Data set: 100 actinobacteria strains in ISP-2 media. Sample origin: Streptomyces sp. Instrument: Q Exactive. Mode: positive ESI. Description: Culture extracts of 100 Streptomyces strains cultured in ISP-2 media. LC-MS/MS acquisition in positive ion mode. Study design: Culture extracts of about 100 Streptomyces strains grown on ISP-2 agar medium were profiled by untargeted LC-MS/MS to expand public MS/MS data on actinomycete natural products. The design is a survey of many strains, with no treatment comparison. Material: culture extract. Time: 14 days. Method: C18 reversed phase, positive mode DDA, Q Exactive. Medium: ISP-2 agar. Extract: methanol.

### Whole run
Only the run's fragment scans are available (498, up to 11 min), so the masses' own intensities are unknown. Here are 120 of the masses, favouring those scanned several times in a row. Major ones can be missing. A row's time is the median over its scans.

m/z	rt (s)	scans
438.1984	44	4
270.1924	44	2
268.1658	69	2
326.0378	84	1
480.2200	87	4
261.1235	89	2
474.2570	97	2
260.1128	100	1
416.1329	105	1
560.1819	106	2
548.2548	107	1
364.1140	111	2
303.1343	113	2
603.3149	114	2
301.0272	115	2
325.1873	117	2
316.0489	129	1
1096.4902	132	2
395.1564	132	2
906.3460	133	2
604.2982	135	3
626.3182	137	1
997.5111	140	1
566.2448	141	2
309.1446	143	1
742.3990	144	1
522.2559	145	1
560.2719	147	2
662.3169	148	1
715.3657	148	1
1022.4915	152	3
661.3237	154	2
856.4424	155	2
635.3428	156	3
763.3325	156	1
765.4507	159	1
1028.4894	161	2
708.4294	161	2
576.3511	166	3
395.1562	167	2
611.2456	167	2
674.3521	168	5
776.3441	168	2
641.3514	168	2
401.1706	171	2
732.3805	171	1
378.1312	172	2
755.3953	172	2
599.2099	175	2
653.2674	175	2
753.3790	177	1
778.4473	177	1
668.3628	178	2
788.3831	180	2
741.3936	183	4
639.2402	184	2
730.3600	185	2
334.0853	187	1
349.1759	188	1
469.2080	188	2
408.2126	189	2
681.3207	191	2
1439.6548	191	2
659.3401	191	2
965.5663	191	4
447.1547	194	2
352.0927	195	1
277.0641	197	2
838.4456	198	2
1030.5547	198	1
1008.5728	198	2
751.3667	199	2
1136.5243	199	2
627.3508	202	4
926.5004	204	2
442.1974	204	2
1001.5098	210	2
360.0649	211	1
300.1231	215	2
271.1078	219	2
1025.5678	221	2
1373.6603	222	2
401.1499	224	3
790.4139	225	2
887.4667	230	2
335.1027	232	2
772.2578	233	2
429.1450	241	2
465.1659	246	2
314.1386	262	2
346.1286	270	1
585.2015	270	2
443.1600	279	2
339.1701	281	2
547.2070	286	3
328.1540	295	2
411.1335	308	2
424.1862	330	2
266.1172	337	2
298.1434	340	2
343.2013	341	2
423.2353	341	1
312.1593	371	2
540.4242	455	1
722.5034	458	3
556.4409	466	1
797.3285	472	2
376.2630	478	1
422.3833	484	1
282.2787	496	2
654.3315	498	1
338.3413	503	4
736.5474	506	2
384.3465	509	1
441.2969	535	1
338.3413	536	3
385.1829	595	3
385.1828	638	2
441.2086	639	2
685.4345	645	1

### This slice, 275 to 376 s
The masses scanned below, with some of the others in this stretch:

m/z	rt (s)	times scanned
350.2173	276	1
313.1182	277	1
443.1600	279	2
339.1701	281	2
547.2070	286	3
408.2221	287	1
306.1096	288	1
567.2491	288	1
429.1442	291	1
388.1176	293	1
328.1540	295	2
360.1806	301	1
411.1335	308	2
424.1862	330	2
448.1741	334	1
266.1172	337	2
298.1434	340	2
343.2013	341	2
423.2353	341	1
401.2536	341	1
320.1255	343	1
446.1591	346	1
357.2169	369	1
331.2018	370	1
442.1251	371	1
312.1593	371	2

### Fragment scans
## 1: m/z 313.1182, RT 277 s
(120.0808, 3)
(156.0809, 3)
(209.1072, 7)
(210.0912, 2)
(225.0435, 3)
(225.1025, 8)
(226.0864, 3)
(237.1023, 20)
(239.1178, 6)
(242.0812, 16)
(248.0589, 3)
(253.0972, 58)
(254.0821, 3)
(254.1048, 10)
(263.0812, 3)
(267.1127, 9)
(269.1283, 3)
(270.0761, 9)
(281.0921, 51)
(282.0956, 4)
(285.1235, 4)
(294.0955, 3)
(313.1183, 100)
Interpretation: Likely formula C17H16N2O4 ([M+H]+, ion C17H17N2O4+). Confidence 0.84.
Peaks:
  120.0808 C8H10N+
  156.0809 C11H10N+
  209.1072 C14H13N2+
  225.1025 C14H13N2O+ (C3H4O3 lost)
  226.0864 C14H12NO2+ (C3H5NO2 lost)
  237.1023 C15H13N2O+ (C2H4O3 lost)
  239.1178 C15H15N2O+ (C2H2O3 lost)
  242.0812 C14H12NO3+ (C3H5NO lost)
  253.0972 C15H13N2O2+ (C2H4O2 lost)
  254.0821 C15H12NO3+ (C2H5NO lost)
  254.1048 C15H14N2O2+•
  263.0812 C16H11N2O2+
  267.1127 C16H15N2O2+ (CH2O2 lost)
  269.1283 C16H17N2O2+ (CO2 lost)
  270.0761 C15H12NO4+ (C2H5N lost)
  281.0921 C16H13N2O3+ (CH4O lost)
  285.1235 C16H17N2O3+ (CO lost)
  313.1183 precursor

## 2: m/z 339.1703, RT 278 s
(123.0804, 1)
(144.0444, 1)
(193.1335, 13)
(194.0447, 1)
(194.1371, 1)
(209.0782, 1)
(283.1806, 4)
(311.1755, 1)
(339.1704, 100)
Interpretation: Ion formula probably C20H23N2O3+. Confidence 0.61.
Peaks:
  144.0444 C9H6NO+
  193.1335 C11H17N2O+
  283.1806 C18H23N2O+ (C2O2 lost)
  311.1755 C19H23N2O2+ (CO lost)
  339.1704 precursor

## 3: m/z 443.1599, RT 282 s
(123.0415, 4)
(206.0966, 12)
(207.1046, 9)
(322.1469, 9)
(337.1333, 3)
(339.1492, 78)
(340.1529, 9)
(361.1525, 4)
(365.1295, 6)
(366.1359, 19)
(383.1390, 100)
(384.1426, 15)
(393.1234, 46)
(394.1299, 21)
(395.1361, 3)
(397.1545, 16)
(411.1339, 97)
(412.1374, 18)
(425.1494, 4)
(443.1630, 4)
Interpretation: Likely formula C26H22N2O5 ([M+H]+, ion C26H23N2O5+). Confidence 0.94.
Peaks:
  206.0966 C15H12N+
  339.1492 C23H19N2O+
  365.1295 C24H17N2O2+ (C2H6O3 lost)
  366.1359 C24H18N2O2+•
  383.1390 C24H19N2O3+ (C2H4O2 lost)
  393.1234 C25H17N2O3+
  394.1299 C25H18N2O3+•
  397.1545 C25H21N2O3+ (CH2O2 lost)
  411.1339 C25H19N2O4+ (CH4O lost)
  443.1630 precursor

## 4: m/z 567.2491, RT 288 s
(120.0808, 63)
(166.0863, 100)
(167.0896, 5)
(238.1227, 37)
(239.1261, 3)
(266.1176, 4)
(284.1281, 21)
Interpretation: The ion is C34H35N2O6+. Confidence 0.99.
Peaks:
  120.0808 C8H10N+
  166.0863 C9H12NO2+
  238.1227 C16H16NO+
  284.1281 C17H18NO3+

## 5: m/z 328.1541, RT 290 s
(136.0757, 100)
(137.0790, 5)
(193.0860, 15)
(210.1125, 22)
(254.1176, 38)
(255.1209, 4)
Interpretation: Likely CCOC(=O)C(Cc1ccc(O)cc1)NC(=O)Cc1ccccc1 (C19H21NO4, [M+H]+). Confidence 0.81.
Peaks:
  136.0757 C8H10NO+ tyrosine immonium
  193.0860 C11H13O3+ from *C(Cc1ccc(O)cc1)C(=O)OCC
  210.1125 C11H16NO3+ from *NC(Cc1ccc(O)cc1)C(=O)OCC
  254.1176 C16H16NO2+ from *C(Cc1ccc(O)cc1)NC(=O)Cc1ccccc1
Structure candidates for C19H21NO4 [M+H]+, most likely first:
  0.81 CCOC(=O)C(Cc1ccc(O)cc1)NC(=O)Cc1ccccc1
  0.19 none of these

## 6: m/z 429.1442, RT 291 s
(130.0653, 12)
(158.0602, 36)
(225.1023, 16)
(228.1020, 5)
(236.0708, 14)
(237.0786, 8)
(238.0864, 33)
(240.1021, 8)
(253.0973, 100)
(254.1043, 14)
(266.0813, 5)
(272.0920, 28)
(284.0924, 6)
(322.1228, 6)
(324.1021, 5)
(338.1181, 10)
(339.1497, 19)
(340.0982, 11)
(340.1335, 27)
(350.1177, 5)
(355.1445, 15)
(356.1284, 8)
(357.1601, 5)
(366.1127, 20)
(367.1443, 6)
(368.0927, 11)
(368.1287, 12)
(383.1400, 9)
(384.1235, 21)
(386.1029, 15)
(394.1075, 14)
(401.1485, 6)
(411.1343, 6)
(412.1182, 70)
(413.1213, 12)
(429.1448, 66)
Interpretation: Ion formula probably C25H21N2O5+. Confidence 0.89.
Peaks:
  130.0653 C9H8N+
  158.0602 C10H8NO+
  225.1023 C14H13N2O+
  228.1020 C14H14NO2+
  236.0708 C15H10NO2+
  238.0864 C15H12NO2+
  240.1021 C15H14NO2+
  253.0973 C15H13N2O2+
  254.1043 C15H14N2O2+•
  266.0813 C16H12NO3+
  272.0920 C15H14NO4+
  284.0924 C16H14NO4+
  322.1228 C23H16NO+
  324.1021 C22H14NO2+
  338.1181 C23H16NO2+ (C2H5NO3 lost)
  339.1497 C23H19N2O+ (C2H2O4 lost)
  340.0982 C22H14NO3+ (C3H7NO2 lost)
  340.1335 C23H18NO2+ (C2H3NO3 lost)
  350.1177 C24H16NO2+ (CH5NO3 lost)
  355.1445 C23H19N2O2+ (C2H2O3 lost)
  356.1284 C23H18NO3+ (C2H3NO2 lost)
  357.1601 C23H21N2O2+ (C2O3 lost)
  366.1127 C24H16NO3+ (CH5NO2 lost)
  367.1443 C24H19N2O2+ (CH2O3 lost)
  368.0927 C23H14NO4+ (C2H7NO lost)
  368.1287 C24H18NO3+ (CH3NO2 lost)
  383.1400 C24H19N2O3+ (CH2O2 lost)
  384.1235 C24H18NO4+ (CH3NO lost)
  386.1029 C23H16NO5+ (C2H5N lost)
  394.1075 C25H16NO4+ (H2O + NH3 lost)
  401.1485 C24H21N2O4+ (CO lost)
  411.1343 C25H19N2O4+ (H2O lost)
  412.1182 C25H18NO5+ (NH3 lost)
  429.1448 precursor

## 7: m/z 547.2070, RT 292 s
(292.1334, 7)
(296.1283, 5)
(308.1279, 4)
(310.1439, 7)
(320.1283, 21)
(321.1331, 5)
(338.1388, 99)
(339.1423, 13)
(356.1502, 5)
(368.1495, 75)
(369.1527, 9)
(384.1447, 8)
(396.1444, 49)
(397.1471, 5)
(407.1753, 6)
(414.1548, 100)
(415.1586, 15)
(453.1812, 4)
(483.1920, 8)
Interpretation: Likely formula C30H30N2O8 ([M+H]+, ion C30H31N2O8+). Confidence 0.97.
Peaks:
  292.1334 C19H18NO2+
  296.1283 C18H18NO3+
  310.1439 C19H20NO3+
  320.1283 C20H18NO3+
  338.1388 C20H20NO4+
  356.1502 C20H22NO5+
  368.1495 C21H22NO5+
  384.1447 C21H22NO6+
  396.1444 C22H22NO6+
  407.1753 C27H23N2O2+
  414.1548 C22H24NO7+
  483.1920 C29H27N2O5+ (CH2O2 + H2O lost)

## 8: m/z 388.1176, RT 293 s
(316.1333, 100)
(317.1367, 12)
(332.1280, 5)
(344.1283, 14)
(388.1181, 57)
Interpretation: Ranked ion formulas (unconfirmed): C23H18NO5+, score 0.86; C18H23NNaO5S+, score 0.09. If C23H18NO5+: assigned product ions: 344.1283 C22H18NO3+, 332.1280 C21H18NO3+, 316.1333 C21H18NO2+. Mass differences fit CO2 to 344.1283.

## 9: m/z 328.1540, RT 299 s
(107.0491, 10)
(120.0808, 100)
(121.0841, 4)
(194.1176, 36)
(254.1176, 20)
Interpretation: Likely formula C19H21NO4 ([M+H]+, ion C19H22NO4+). Confidence 0.99.
Peaks:
  107.0491 C7H7O+
  120.0808 C8H10N+
  194.1176 C11H16NO2+
  254.1176 C16H16NO2+ (C3H6O2 lost)
Structure candidates for C19H21NO4 [M+H]+, most likely first:
  0.21 CCOC(=O)C(Cc1ccccc1)NC(=O)Cc1ccc(O)cc1 (in silico)
  0.79 none of these

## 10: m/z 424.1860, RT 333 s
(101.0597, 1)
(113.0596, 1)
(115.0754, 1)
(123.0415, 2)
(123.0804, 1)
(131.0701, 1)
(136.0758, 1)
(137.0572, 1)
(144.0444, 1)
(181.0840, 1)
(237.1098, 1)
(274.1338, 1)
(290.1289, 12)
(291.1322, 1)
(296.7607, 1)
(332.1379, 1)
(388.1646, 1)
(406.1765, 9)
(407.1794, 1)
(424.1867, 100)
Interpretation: Ion formula probably C23H26N3O5+. Confidence 0.66.
Peaks:
  101.0597 C5H9O2+
  113.0596 C6H9O2+
  115.0754 C6H11O2+
  123.0804 C8H11O+
  131.0701 C6H11O3+
  136.0758 C8H10NO+
  144.0444 C9H6NO+
  274.1338 C18H16N3+
  290.1289 C18H16N3O+
  332.1379 C20H18N3O2+ (C3H8O3 lost)
  388.1646 C23H22N3O3+ (2 H2O lost)
  406.1765 C23H24N3O4+ (H2O lost)
  424.1867 precursor

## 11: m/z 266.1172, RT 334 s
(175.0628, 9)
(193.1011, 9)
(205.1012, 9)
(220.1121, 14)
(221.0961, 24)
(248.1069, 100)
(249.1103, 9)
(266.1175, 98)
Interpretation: Likely formula C17H15NO2 ([M+H]+, ion C17H16NO2+). Confidence 0.98.
Peaks:
  193.1011 C15H13+ (C2H3NO2 lost)
  205.1012 C16H13+ (CH3NO2 lost)
  220.1121 C16H14N+ (CH2O2 lost)
  221.0961 C16H13O+ (CH3NO lost)
  248.1069 C17H14NO+ (H2O lost)
  266.1175 precursor

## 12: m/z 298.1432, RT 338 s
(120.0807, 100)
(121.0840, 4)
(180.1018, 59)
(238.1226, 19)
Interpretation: Likely formula C18H19NO3 ([M+H]+, ion C18H20NO3+). Confidence 0.99.
Peaks:
  120.0807 C8H10N+
  180.1018 C10H14NO2+
  238.1226 C16H16NO+ (C2H4O2 lost)
Structure candidates for C18H19NO3 [M+H]+, most likely first:
  0.20 methyl 3-phenyl-2-[(2-phenylacetyl)amino]propanoate, COC(=O)C(Cc1ccccc1)NC(=O)Cc1ccccc1 (in silico)
  0.80 none of these

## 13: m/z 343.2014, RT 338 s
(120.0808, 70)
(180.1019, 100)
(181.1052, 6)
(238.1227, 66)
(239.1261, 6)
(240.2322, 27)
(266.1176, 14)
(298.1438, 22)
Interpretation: Ranked ion formulas (unconfirmed): C20H27N2O3+, score 0.66. The first would be C20H26N2O3 as [M+H]+. If C20H27N2O3+: assigned product ions: 298.1438 C18H20NO3+, 266.1176 C17H16NO2+, 238.1227 C16H16NO+, 180.1019 C10H14NO2+, 120.0808 C8H10N+. Mass differences fit C2H7N to 298.1438.

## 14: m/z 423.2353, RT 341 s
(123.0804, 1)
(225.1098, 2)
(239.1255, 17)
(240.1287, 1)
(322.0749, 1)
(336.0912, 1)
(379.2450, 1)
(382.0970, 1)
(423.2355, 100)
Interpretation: [M+Na]+ of C21H36O7; best candidate, uncertain: Bonactin, CCC(O)CC1CCC(C(C)C(=O)OC(C)CC2CCC(C(C)C(=O)O)O2)O1. Confidence 0.60.
Peaks:
  225.1098 C10H18NaO4+
  239.1255 C11H20NaO4+
  379.2450 C20H36NaO5+ (CO2 lost)
  423.2355 precursor
Structure candidates for C21H36O7 [M+Na]+, most likely first:
  0.60 Bonactin, CCC(O)CC1CCC(C(C)C(=O)OC(C)CC2CCC(C(C)C(=O)O)O2)O1
  0.12 homononactyl nonactate, CCC(CC1CCC(C(C)C(=O)O)O1)OC(=O)C(C)C1CCC(CC(C)O)O1
  0.05 Feigrisolide C, CCC(O)CC1CCC(O)C(C)C(=O)OC(C)CC2CCC(O2)C(C)C(=O)O1
  0.03 COC(=O)C(C)C1CCC(CC(C)OC(=O)C(C)C2CCC(CC(C)O)O2)O1 (in silico)
  0.20 none of these

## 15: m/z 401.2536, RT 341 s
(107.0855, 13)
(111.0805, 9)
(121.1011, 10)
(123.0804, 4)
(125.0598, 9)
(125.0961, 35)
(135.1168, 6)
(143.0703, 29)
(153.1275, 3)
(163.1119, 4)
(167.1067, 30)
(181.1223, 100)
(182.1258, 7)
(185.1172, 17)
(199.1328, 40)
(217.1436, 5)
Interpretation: Appears at about the same time as scan 14, and together they fit one molecule, C21H36O7, as [M+Na]+ there and [M+H]+ here. So this ion is probably C21H37O7+.
Peaks:
  107.0855 C8H11+
  111.0805 C7H11O+
  121.1011 C9H13+
  123.0804 C8H11O+
  125.0598 C7H9O2+
  125.0961 C8H13O+
  135.1168 C10H15+
  143.0703 C7H11O3+
  163.1119 C11H15O+
  167.1067 C10H15O2+
  181.1223 C11H17O2+
  185.1172 C10H17O3+
  199.1328 C11H19O3+
  217.1436 C11H21O4+
Structure candidates for C21H36O7 [M+H]+, most likely first:
  0.46 Bonactin, CCC(O)CC1CCC(C(C)C(=O)OC(C)CC2CCC(C(C)C(=O)O)O2)O1
  0.16 Feigrisolide C, CCC(O)CC1CCC(O)C(C)C(=O)OC(C)CC2CCC(O2)C(C)C(=O)O1
  0.11 homononactyl nonactate, CCC(CC1CCC(C(C)C(=O)O)O1)OC(=O)C(C)C1CCC(CC(C)O)O1
  0.27 none of these

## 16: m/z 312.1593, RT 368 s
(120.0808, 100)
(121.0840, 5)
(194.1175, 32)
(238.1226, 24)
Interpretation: The ion is C19H22NO3+. Confidence 1.00. Likely class: Carboxylic acids and derivatives.
Peaks:
  120.0808 C8H10N+
  194.1175 C11H16NO2+
  238.1226 C16H16NO+ (C3H6O2 lost)

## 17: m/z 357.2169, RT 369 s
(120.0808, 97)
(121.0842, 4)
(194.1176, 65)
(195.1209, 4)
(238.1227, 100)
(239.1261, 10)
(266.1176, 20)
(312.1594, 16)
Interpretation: Ranked ion formulas (unconfirmed): C21H29N2O3+, score 0.64. The first would be C21H28N2O3 as [M+H]+. If C21H29N2O3+: assigned product ions: 312.1594 C19H22NO3+, 238.1227 C16H16NO+, 194.1176 C11H16NO2+, 120.0808 C8H10N+. Mass differences fit C2H7N to 312.1594.

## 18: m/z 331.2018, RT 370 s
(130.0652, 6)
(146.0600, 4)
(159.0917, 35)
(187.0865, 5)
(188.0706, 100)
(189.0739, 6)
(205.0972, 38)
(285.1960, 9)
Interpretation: Trp-C8:0, C19H26N2O3, [M+H]+, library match (level 2). SMILES CCCCCCCC(=O)NC(Cc1c[nH]c2ccccc12)C(=O)O.
Peaks:
  130.0652 C9H8N+ indolylmethyl (quinolinium)
  146.0600 C9H8NO+
  159.0917 C10H11N2+ tryptophan immonium
  187.0865 C11H11N2O+
  188.0706 C11H10NO2+ from *C(Cc1c[nH]c2ccccc12)C(=O)O
  205.0972 C11H13N2O2+ from *NC(Cc1c[nH]c2ccccc12)C(=O)O
  285.1960 C18H25N2O+ (CH2O2 lost)

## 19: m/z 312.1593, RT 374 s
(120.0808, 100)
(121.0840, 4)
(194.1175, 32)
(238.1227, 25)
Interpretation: [M+H]+ of C19H21NO3; best candidate, uncertain: ethyl 3-phenyl-2-[(2-phenylacetyl)amino]propanoate, CCOC(=O)C(Cc1ccccc1)NC(=O)Cc1ccccc1. Confidence 0.59. Likely class: Carboxylic acids and derivatives.
Peaks:
  120.0808 C8H10N+
  194.1175 C11H16NO2+
  238.1227 C16H16NO+ (C3H6O2 lost)
Structure candidates for C19H21NO3 [M+H]+, most likely first:
  0.59 ethyl 3-phenyl-2-[(2-phenylacetyl)amino]propanoate, CCOC(=O)C(Cc1ccccc1)NC(=O)Cc1ccccc1
  0.41 none of these

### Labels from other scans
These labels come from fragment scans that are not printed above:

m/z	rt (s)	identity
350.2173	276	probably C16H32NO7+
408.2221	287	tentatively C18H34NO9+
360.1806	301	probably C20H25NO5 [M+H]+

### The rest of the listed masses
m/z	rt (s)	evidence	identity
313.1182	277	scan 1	probably C17H16N2O4 [M+H]+
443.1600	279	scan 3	probably C26H22N2O5 [M+H]+
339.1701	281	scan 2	tentatively C20H23N2O3+
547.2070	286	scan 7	probably C30H30N2O8 [M+H]+
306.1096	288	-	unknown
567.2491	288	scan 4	C34H35N2O6+
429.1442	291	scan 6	tentatively C25H21N2O5+
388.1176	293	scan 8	unknown
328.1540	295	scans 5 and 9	likely CCOC(=O)C(Cc1ccc(O)cc1)NC(=O)Cc1ccccc1, C19H21NO4 [M+H]+
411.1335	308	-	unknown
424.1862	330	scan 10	tentatively C23H26N3O5+
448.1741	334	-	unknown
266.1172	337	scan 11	probably C17H15NO2 [M+H]+
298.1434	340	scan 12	probably C18H19NO3 [M+H]+
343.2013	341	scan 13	unknown
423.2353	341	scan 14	tentatively Bonactin, C21H36O7 [M+Na]+
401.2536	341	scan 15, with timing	probably [M+H]+ of the molecule that gives 423.2353 (tentatively Bonactin)
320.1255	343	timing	probably [M+Na]+ of the molecule that gives 298.1434 (C18H19NO3)
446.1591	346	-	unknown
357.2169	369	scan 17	unknown
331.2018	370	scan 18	putatively Trp-C8:0, C19H26N2O3 [M+H]+
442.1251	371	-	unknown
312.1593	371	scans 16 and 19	tentatively ethyl 3-phenyl-2-[(2-phenylacetyl)amino]propanoate, C19H21NO3 [M+H]+

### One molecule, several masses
- At 340 s, 2 masses probably come from one molecule, C18H19NO3: 298.1434 [M+H]+ and 320.1255 [M+Na]+.
- At 341 s, 2 masses probably come from one molecule, tentatively Bonactin (C21H36O7): 423.2353 [M+Na]+ and 401.2536 [M+H]+.